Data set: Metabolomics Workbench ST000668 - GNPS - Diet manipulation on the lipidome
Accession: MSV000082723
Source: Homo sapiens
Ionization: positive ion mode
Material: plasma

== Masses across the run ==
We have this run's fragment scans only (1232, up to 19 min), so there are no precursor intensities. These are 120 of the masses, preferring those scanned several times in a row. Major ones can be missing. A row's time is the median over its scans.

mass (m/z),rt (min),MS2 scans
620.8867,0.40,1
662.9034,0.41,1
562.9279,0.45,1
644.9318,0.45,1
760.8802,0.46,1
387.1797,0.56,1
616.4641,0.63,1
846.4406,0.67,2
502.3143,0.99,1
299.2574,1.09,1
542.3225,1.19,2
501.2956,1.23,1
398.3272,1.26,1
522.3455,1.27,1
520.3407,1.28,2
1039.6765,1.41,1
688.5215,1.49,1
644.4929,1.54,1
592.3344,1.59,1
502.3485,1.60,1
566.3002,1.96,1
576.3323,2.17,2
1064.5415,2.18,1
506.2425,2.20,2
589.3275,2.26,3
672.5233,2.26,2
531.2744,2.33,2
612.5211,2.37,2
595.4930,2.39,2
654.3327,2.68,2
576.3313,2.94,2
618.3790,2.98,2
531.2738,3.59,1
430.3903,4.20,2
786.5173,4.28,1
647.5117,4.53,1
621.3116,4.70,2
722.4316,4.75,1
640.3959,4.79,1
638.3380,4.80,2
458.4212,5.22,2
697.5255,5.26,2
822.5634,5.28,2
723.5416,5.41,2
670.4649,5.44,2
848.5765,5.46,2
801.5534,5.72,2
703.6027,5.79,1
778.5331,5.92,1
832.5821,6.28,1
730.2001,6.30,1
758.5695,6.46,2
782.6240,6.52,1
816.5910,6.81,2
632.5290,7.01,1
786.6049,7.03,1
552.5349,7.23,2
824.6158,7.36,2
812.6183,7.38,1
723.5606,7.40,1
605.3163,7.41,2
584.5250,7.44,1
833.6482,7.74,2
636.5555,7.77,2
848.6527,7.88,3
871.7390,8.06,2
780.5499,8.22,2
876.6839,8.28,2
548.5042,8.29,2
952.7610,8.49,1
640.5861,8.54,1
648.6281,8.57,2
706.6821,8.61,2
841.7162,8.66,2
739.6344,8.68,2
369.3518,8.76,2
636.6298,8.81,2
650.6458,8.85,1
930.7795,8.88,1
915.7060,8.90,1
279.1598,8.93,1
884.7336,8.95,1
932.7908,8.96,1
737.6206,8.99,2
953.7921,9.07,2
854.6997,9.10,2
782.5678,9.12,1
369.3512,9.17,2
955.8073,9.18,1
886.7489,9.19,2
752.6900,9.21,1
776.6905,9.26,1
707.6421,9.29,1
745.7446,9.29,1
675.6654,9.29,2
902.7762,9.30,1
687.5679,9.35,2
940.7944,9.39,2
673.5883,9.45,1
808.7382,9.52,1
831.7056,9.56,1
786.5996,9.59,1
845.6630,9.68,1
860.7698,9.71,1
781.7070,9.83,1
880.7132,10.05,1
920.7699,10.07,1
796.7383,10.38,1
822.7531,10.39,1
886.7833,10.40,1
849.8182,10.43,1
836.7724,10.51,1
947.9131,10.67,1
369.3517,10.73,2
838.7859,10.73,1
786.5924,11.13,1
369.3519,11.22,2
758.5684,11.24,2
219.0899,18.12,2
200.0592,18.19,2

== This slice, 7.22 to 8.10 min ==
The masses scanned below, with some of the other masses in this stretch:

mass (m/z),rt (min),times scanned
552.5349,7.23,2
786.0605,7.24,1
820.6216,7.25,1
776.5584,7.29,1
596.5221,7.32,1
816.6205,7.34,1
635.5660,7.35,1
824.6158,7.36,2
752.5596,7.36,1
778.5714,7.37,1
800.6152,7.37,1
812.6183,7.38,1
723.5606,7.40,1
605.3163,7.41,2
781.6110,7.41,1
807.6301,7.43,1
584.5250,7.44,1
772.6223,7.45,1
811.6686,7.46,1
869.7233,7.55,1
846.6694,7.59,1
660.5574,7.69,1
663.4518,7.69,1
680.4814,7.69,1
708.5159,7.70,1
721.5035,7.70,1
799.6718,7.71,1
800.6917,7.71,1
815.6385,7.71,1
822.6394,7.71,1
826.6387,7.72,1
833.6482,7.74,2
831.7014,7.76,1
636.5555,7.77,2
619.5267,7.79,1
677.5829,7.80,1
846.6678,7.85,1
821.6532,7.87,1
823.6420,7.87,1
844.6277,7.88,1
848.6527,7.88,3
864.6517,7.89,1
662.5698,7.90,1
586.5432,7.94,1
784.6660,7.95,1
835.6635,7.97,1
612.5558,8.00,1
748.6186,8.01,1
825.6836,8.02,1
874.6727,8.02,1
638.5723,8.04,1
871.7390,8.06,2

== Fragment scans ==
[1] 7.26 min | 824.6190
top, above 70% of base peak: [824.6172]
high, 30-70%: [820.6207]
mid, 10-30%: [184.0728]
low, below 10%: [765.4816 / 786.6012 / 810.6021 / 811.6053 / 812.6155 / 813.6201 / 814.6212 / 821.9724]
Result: Ion formula probably C47H87NO8P+. This scan alone may not settle the call.

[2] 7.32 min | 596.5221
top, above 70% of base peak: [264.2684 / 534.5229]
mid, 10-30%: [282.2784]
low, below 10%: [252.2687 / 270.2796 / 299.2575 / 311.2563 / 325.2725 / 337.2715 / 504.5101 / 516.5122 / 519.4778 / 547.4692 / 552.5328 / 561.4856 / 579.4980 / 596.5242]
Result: [M+H]+ of C36H69NO5; a weak lead is CCCCCCCCCCCCCC=CC(O)C(CO)NC(=O)CCCCCCCCCCCCCCCOC(C)=O or something close to it. (p = 0.52).
Assigned peaks: 596.5242 precursor; 561.4856 C36H65O4+ (loss of H2O + NH3); 552.5328 C35H70NO3+ (loss of CO2); 534.5229 C35H68NO2+ (loss of CH2O3); 516.5122 C35H66NO+ (loss of CH4O4); 299.2575 C18H35O3+; 282.2784 C18H36NO+; 264.2684 C18H34N+; 252.2687 C17H34N+

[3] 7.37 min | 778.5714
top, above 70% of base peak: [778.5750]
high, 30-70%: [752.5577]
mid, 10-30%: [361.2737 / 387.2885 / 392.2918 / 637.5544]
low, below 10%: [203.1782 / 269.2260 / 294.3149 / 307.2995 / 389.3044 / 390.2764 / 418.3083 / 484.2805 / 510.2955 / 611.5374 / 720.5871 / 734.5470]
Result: Likely formula C45H80NO7P ([M+H]+, ion C45H81NO7P+). (p = 1.00). Likely class: Glycerophospholipids.
Assigned peaks: 778.5750 precursor; 752.5577 C43H79NO7P+ (loss of C2H2); 637.5544 C43H73O3+; 611.5374 C41H71O3+; 389.3044 C25H41O3+; 387.2885 C25H39O3+; 361.2737 C23H37O3+

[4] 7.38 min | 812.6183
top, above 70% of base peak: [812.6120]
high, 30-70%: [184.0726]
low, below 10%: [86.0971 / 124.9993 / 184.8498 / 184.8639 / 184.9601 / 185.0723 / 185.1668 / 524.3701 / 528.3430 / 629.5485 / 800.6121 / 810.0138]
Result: PC 38:3, C46H86NO8P, [M+H]+; phosphatidylcholine by its class-specific fragments.
Assigned peaks: 812.6120 precursor; 524.3701 C26H55NO7P+; 184.0726 C5H15NO4P+; 124.9993 C2H6O4P+

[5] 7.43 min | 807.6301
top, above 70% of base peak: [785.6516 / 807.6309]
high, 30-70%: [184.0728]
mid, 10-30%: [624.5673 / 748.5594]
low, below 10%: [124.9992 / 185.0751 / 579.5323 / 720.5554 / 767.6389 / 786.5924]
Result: Ion formula probably C45H89N2NaO6P+.

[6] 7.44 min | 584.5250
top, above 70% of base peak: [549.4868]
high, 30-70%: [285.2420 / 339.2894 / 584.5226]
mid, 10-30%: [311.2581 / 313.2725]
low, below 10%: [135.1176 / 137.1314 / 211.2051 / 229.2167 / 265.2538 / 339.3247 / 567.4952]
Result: [M+NH4]+ of DG 32:1, C35H66O5 (rule-based lipid annotation).
Assigned peaks: 584.5226 precursor; 567.4952 C35H67O5+ (loss of NH3); 549.4868 C35H65O4+ (loss of H2O + NH3); 339.2894 C21H39O3+; 313.2725 C19H37O3+; 311.2581 C19H35O3+; 285.2420 C17H33O3+

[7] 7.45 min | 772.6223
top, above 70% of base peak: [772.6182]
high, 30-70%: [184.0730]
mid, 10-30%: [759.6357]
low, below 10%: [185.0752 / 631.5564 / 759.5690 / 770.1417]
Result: Lipid: PC O-36:2 (C44H86NO7P, [M+H]+).
Assigned peaks: 772.6182 precursor; 184.0730 C5H15NO4P+

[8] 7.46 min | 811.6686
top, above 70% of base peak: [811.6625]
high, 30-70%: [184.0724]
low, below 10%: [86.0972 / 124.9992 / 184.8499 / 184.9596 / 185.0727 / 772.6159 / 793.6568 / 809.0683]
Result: [M+H]+ of SM 42:3;O2, C47H91N2O6P (rule-based lipid annotation).
Assigned peaks: 811.6625 precursor; 793.6568 C47H90N2O5P+ (loss of H2O); 184.0724 C5H15NO4P+

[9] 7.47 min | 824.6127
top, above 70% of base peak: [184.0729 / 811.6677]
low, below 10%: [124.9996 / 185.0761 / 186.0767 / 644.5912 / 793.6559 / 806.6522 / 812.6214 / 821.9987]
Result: Ion formula probably C47H87NO8P+. (p = 0.79). Likely class: Glycerophospholipids.
Assigned peaks: 184.0729 C5H15NO4P+

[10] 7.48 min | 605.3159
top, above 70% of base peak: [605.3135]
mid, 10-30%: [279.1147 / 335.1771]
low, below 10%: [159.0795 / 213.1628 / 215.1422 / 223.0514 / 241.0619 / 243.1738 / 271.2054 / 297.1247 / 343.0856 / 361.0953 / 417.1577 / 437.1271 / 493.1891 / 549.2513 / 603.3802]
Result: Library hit: Bis (2,4-di-tert-butylphenyl) pentaerythritol diphosphite; C33H50O6P2; [M+H]+; P1(Oc2ccc(C(C)(C)C)cc2C(C)(C)C)OCC2(COP(Oc3ccc(C(C)(C)C)cc3C(C)(C)C)OC2)CO1.
Assigned peaks: 605.3135 precursor; 335.1771 C19H28O3P+; 271.2054 C19H27O+; 243.1738 C17H23O+; 223.0514 C11H12O3P+; 215.1422 C15H19O+; 213.1628 C16H21+; 159.0795 C11H11O+

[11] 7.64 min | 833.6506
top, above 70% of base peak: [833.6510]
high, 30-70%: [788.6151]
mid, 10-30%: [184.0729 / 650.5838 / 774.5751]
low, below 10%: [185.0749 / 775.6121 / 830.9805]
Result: Likely formula C47H91N2O6P ([M+Na]+, ion C47H91N2NaO6P+). (p = 0.74).
Assigned peaks: 833.6510 precursor; 774.5751 C44H82NNaO6P+ (loss of C3H9N)

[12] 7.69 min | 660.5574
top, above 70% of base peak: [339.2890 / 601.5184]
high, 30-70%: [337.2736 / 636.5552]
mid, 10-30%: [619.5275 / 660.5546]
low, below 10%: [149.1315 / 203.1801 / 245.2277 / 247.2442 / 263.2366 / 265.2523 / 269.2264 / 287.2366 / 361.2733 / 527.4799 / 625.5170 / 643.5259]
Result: Composition C41H74NO5+; not identified further. (p = 1.00).
Assigned peaks: 660.5546 precursor; 643.5259 C41H71O5+ (loss of NH3); 625.5170 C41H69O4+ (loss of H2O + NH3); 619.5275 C39H71O5+ (loss of C2H3N); 601.5184 C39H69O4+ (loss of C2H5NO); 339.2890 C21H39O3+; 337.2736 C21H37O3+

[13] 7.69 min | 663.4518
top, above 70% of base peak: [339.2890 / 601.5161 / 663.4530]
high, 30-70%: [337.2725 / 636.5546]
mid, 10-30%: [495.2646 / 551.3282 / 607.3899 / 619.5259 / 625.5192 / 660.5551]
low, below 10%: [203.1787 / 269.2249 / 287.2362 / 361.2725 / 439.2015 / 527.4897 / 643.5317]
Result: Likely formula C42H63O4P ([M+H]+, ion C42H64O4P+).

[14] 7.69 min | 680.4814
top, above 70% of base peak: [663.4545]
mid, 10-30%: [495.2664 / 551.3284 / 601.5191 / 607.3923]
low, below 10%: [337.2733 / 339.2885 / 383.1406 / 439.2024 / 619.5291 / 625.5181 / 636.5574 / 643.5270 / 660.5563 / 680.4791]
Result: Appears at about the same time as scan 13, and the two masses fit one molecule, C42H63O4P, as [M+H]+ there and [M+NH4]+ here. [M+NH4]+ of C42H63O4P, probably Tris(2,4-di-tert-butylphenyl)phosphate, CC(C)(C)c1ccc(OP(=O)(Oc2ccc(C(C)(C)C)cc2C(C)(C)C)Oc2ccc(C(C)(C)C)cc2C(C)(C)C)c(C(C)(C)C)c1. (p = 0.72).
Ranked candidates for C42H63O4P [M+NH4]+: 0.72 Tris(2,4-di-tert-butylphenyl)phosphate, CC(C)(C)c1ccc(OP(=O)(Oc2ccc(C(C)(C)C)cc2C(C)(C)C)Oc2ccc(C(C)(C)C)cc2C(C)(C)C)c(C(C)(C)C)c1; 0.04 tris(3,5-ditert-butylphenyl) phosphate, CC(C)(C)c1cc(OP(=O)(Oc2cc(C(C)(C)C)cc(C(C)(C)C)c2)Oc2cc(C(C)(C)C)cc(C(C)(C)C)c2)cc(C(C)(C)C)c1; 0.24 none of these
Assigned peaks: 680.4791 precursor; 663.4545 C42H64O4P+ (loss of NH3); 607.3923 C38H56O4P+ (loss of C4H11N); 551.3284 C34H48O4P+; 495.2664 C30H40O4P+

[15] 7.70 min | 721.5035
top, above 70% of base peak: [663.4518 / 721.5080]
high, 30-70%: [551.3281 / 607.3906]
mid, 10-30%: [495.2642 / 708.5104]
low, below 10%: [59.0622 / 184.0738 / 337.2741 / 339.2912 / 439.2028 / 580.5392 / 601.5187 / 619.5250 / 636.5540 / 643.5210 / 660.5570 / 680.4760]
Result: Ion formula probably C44H70N2O4P+. This ion alone may not settle the call. (p = 0.62).
Assigned peaks: 721.5080 precursor; 680.4760 C42H67NO4P+ (loss of C2H3N); 663.4518 C42H64O4P+ (loss of C2H6N2); 607.3906 C38H56O4P+; 551.3281 C34H48O4P+; 495.2642 C30H40O4P+; 439.2028 C26H32O4P+

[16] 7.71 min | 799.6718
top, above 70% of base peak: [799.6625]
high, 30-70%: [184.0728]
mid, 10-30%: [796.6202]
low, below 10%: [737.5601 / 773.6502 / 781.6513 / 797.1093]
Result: Level 3: SM 41:2;O2 | C46H91N2O6P | [M+H]+.
Assigned peaks: 799.6625 precursor; 773.6502 C44H90N2O6P+ (loss of C2H2); 184.0728 C5H15NO4P+

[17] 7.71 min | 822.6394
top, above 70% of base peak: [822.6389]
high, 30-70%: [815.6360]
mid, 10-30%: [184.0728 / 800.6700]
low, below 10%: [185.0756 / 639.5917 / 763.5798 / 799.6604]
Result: Composition C48H89NO7P+; not identified further.

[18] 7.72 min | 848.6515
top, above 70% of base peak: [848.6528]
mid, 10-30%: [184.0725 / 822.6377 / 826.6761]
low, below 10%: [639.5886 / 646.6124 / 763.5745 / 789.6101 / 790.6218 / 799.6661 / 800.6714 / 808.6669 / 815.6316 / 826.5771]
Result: [M+H]+ of PC O-42:6, C50H90NO7P (rule-based lipid annotation).
Assigned peaks: 848.6528 precursor; 822.6377 C48H89NO7P+ (loss of C2H2); 184.0725 C5H15NO4P+

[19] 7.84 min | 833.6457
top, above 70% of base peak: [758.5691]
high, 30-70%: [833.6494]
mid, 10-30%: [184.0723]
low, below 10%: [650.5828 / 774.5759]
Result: A weak lead: SM 42:3;O2, C47H91N2O6P, [M+Na]+. This ion alone may not settle the call. (p = 0.59).
Assigned peaks: 833.6494 precursor; 774.5759 C44H82NNaO6P+ (loss of C3H9N)

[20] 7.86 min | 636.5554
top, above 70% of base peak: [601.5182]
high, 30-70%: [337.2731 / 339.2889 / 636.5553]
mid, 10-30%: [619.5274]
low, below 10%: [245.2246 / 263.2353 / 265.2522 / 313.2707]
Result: Fragments are those of a diacylglycerol. Mass fits DG 18:1_18:2, C39H70O5, as [M+NH4]+.
Assigned peaks: 636.5553 precursor; 619.5274 C39H71O5+ (loss of NH3); 601.5182 C39H69O4+ (loss of H2O + NH3); 339.2889 C21H39O3+; 337.2731 C21H37O3+

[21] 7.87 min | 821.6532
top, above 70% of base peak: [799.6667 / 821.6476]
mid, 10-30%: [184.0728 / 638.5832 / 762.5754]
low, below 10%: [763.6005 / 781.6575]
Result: Composition C46H91N2NaO6P+; not identified further.

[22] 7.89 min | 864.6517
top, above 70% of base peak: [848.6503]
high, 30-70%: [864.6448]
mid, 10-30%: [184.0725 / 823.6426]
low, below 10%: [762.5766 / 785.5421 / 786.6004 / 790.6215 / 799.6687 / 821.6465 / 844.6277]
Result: Composition C50H91NO8P+; not identified further.

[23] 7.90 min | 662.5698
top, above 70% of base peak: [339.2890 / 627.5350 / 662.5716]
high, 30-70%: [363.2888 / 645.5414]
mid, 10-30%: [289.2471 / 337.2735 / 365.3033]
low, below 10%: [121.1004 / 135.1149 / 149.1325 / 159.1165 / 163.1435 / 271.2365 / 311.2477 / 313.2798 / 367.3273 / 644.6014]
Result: DG 18:1_20:3, C41H72O5, [M+NH4]+; diacylglycerol by its class-specific fragments.
Assigned peaks: 662.5716 precursor; 645.5414 C41H73O5+ (loss of NH3); 627.5350 C41H71O4+ (loss of H2O + NH3); 365.3033 C23H41O3+; 363.2888 C23H39O3+; 339.2890 C21H39O3+; 337.2735 C21H37O3+; 159.1165 C12H15+; 149.1325 C11H17+; 121.1004 C9H13+

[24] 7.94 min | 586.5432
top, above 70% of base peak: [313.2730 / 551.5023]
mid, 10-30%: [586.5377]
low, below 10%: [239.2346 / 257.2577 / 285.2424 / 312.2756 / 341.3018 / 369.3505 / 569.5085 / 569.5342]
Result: Lipid: DG 16:0_16:0 (C35H68O5, [M+NH4]+).
Assigned peaks: 586.5377 precursor; 551.5023 C35H67O4+ (loss of H2O + NH3); 341.3018 C21H41O3+; 313.2730 C19H37O3+; 285.2424 C17H33O3+

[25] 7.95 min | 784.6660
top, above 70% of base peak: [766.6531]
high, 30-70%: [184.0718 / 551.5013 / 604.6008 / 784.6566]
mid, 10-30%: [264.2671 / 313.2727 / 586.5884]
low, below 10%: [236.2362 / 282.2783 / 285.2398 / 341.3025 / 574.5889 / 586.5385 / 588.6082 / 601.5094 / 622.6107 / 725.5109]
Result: Losses from the precursor: H2O to 766.6531, C6H12O6 to 604.6008. No confident formula. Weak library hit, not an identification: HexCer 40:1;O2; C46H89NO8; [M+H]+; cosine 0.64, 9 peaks.

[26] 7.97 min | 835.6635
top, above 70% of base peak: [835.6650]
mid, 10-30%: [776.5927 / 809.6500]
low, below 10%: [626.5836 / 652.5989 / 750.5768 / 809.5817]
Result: Likely formula C47H93N2O6P ([M+Na]+, ion C47H93N2NaO6P+). (p = 0.96). Likely class: Sphingolipids.
Assigned peaks: 835.6650 precursor; 776.5927 C44H84NNaO6P+ (loss of C3H9N); 750.5768 C42H82NNaO6P+ (loss of C5H11N)

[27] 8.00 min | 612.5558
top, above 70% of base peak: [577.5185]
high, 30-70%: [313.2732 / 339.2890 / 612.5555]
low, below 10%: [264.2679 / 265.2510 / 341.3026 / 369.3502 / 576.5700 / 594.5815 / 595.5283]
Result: Level 3: DG 16:0_18:1 | C37H70O5 | [M+NH4]+.
Assigned peaks: 612.5555 precursor; 595.5283 C37H71O5+ (loss of NH3); 577.5185 C37H69O4+ (loss of H2O + NH3); 339.2890 C21H39O3+; 313.2732 C19H37O3+

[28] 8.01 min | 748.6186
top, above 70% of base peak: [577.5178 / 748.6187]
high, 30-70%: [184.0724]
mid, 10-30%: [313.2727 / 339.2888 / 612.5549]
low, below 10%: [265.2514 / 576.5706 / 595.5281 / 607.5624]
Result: Ion formula probably C42H87NO7P+. This scan alone may not settle the call. (p = 0.69).
Assigned peaks: 748.6187 precursor; 607.5624 C39H75O4+; 339.2888 C21H39O3+; 313.2727 C19H37O3+; 184.0724 C5H15NO4P+

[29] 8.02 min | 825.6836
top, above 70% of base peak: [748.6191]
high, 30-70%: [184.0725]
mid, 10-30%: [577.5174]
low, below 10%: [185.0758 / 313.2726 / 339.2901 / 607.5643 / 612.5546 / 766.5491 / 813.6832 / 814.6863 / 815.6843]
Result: Precursor ion composition C48H94N2O6P+; no structure assigned.
Assigned peaks: 184.0725 C5H15NO4P+

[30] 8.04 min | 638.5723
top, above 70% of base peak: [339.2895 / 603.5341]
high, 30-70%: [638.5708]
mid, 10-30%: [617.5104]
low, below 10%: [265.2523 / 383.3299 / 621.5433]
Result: The fragments point to diacylglycerol: DG 18:1_18:1, C39H72O5, [M+NH4]+.
Assigned peaks: 638.5708 precursor; 621.5433 C39H73O5+ (loss of NH3); 603.5341 C39H71O4+ (loss of H2O + NH3); 339.2895 C21H39O3+

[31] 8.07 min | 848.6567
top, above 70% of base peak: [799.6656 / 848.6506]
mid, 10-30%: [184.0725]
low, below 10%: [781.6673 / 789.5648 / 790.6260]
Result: Ion formula probably C50H91NO7P+.

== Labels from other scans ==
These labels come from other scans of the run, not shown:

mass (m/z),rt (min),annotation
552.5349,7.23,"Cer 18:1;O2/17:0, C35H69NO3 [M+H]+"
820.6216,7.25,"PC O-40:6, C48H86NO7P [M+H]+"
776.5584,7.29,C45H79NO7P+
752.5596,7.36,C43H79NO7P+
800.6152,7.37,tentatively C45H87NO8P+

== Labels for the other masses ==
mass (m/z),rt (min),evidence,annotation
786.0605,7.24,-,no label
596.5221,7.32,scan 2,"tentatively CCCCCCCCCCCCCC=CC(O)C(CO)NC(=O)CCCCCCCCCCCCCCCOC(C)=O or an isomer, C36H69NO5 [M+H]+"
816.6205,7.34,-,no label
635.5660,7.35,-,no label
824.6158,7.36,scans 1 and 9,tentatively C47H87NO8P+
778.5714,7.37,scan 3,probably C45H80NO7P [M+H]+
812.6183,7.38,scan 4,"PC 38:3, C46H86NO8P [M+H]+"
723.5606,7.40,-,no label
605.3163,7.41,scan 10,"putatively Bis (2,4-di-tert-butylphenyl) pentaerythritol diphosphite, C33H50O6P2 [M+H]+, usually a lab contaminant"
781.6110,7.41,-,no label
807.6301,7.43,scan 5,tentatively C45H89N2NaO6P+
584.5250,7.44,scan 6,"DG 32:1, C35H66O5 [M+NH4]+"
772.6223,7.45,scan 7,"PC O-36:2, C44H86NO7P [M+H]+"
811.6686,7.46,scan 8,"SM 42:3;O2, C47H91N2O6P [M+H]+"
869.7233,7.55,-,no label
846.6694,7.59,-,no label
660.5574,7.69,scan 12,C41H74NO5+
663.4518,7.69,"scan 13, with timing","probably [M+H]+ of the molecule that gives 680.4814 (likely Tris(2,4-di-tert-butylphenyl)phosphate), usually a lab contaminant"
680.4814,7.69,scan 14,"likely Tris(2,4-di-tert-butylphenyl)phosphate, C42H63O4P [M+NH4]+, usually a lab contaminant"
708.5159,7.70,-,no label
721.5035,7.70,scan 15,tentatively C44H70N2O4P+
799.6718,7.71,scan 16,"SM 41:2;O2, C46H91N2O6P [M+H]+"
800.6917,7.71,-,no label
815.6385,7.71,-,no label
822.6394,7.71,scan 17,probably C48H89NO7P+
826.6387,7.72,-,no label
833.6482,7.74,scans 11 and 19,"tentatively SM 42:3;O2, C47H91N2O6P [M+Na]+"
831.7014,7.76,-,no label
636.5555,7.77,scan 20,"DG 18:1_18:2, C39H70O5 [M+NH4]+"
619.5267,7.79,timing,probably [M+H]+ of the molecule that gives 636.5555 (DG 18:1_18:2)
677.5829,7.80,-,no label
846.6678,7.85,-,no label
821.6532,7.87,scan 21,probably C46H91N2NaO6P+
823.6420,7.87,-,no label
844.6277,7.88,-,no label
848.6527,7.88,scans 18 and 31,"PC O-42:6, C50H90NO7P [M+H]+"
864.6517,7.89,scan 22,probably C50H91NO8P+
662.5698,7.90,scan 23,"DG 18:1_20:3, C41H72O5 [M+NH4]+"
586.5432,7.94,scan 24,"DG 16:0_16:0, C35H68O5 [M+NH4]+"
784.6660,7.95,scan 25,no label
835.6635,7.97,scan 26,probably C47H93N2O6P [M+Na]+
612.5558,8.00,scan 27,"DG 16:0_18:1, C37H70O5 [M+NH4]+"
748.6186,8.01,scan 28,tentatively C42H87NO7P+
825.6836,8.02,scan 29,C48H94N2O6P+
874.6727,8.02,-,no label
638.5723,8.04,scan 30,"DG 18:1_18:1, C39H72O5 [M+NH4]+"
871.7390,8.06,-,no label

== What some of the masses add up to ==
- At 7.69 min, 2 masses probably come from one molecule, likely Tris(2,4-di-tert-butylphenyl)phosphate (C42H63O4P), usually a lab contaminant: 680.4814 [M+NH4]+ and 663.4518 [M+H]+.
- At 7.77 min, 2 masses probably come from one molecule, DG 18:1_18:2 (C39H70O5): 636.5555 [M+NH4]+ and 619.5267 [M+H]+.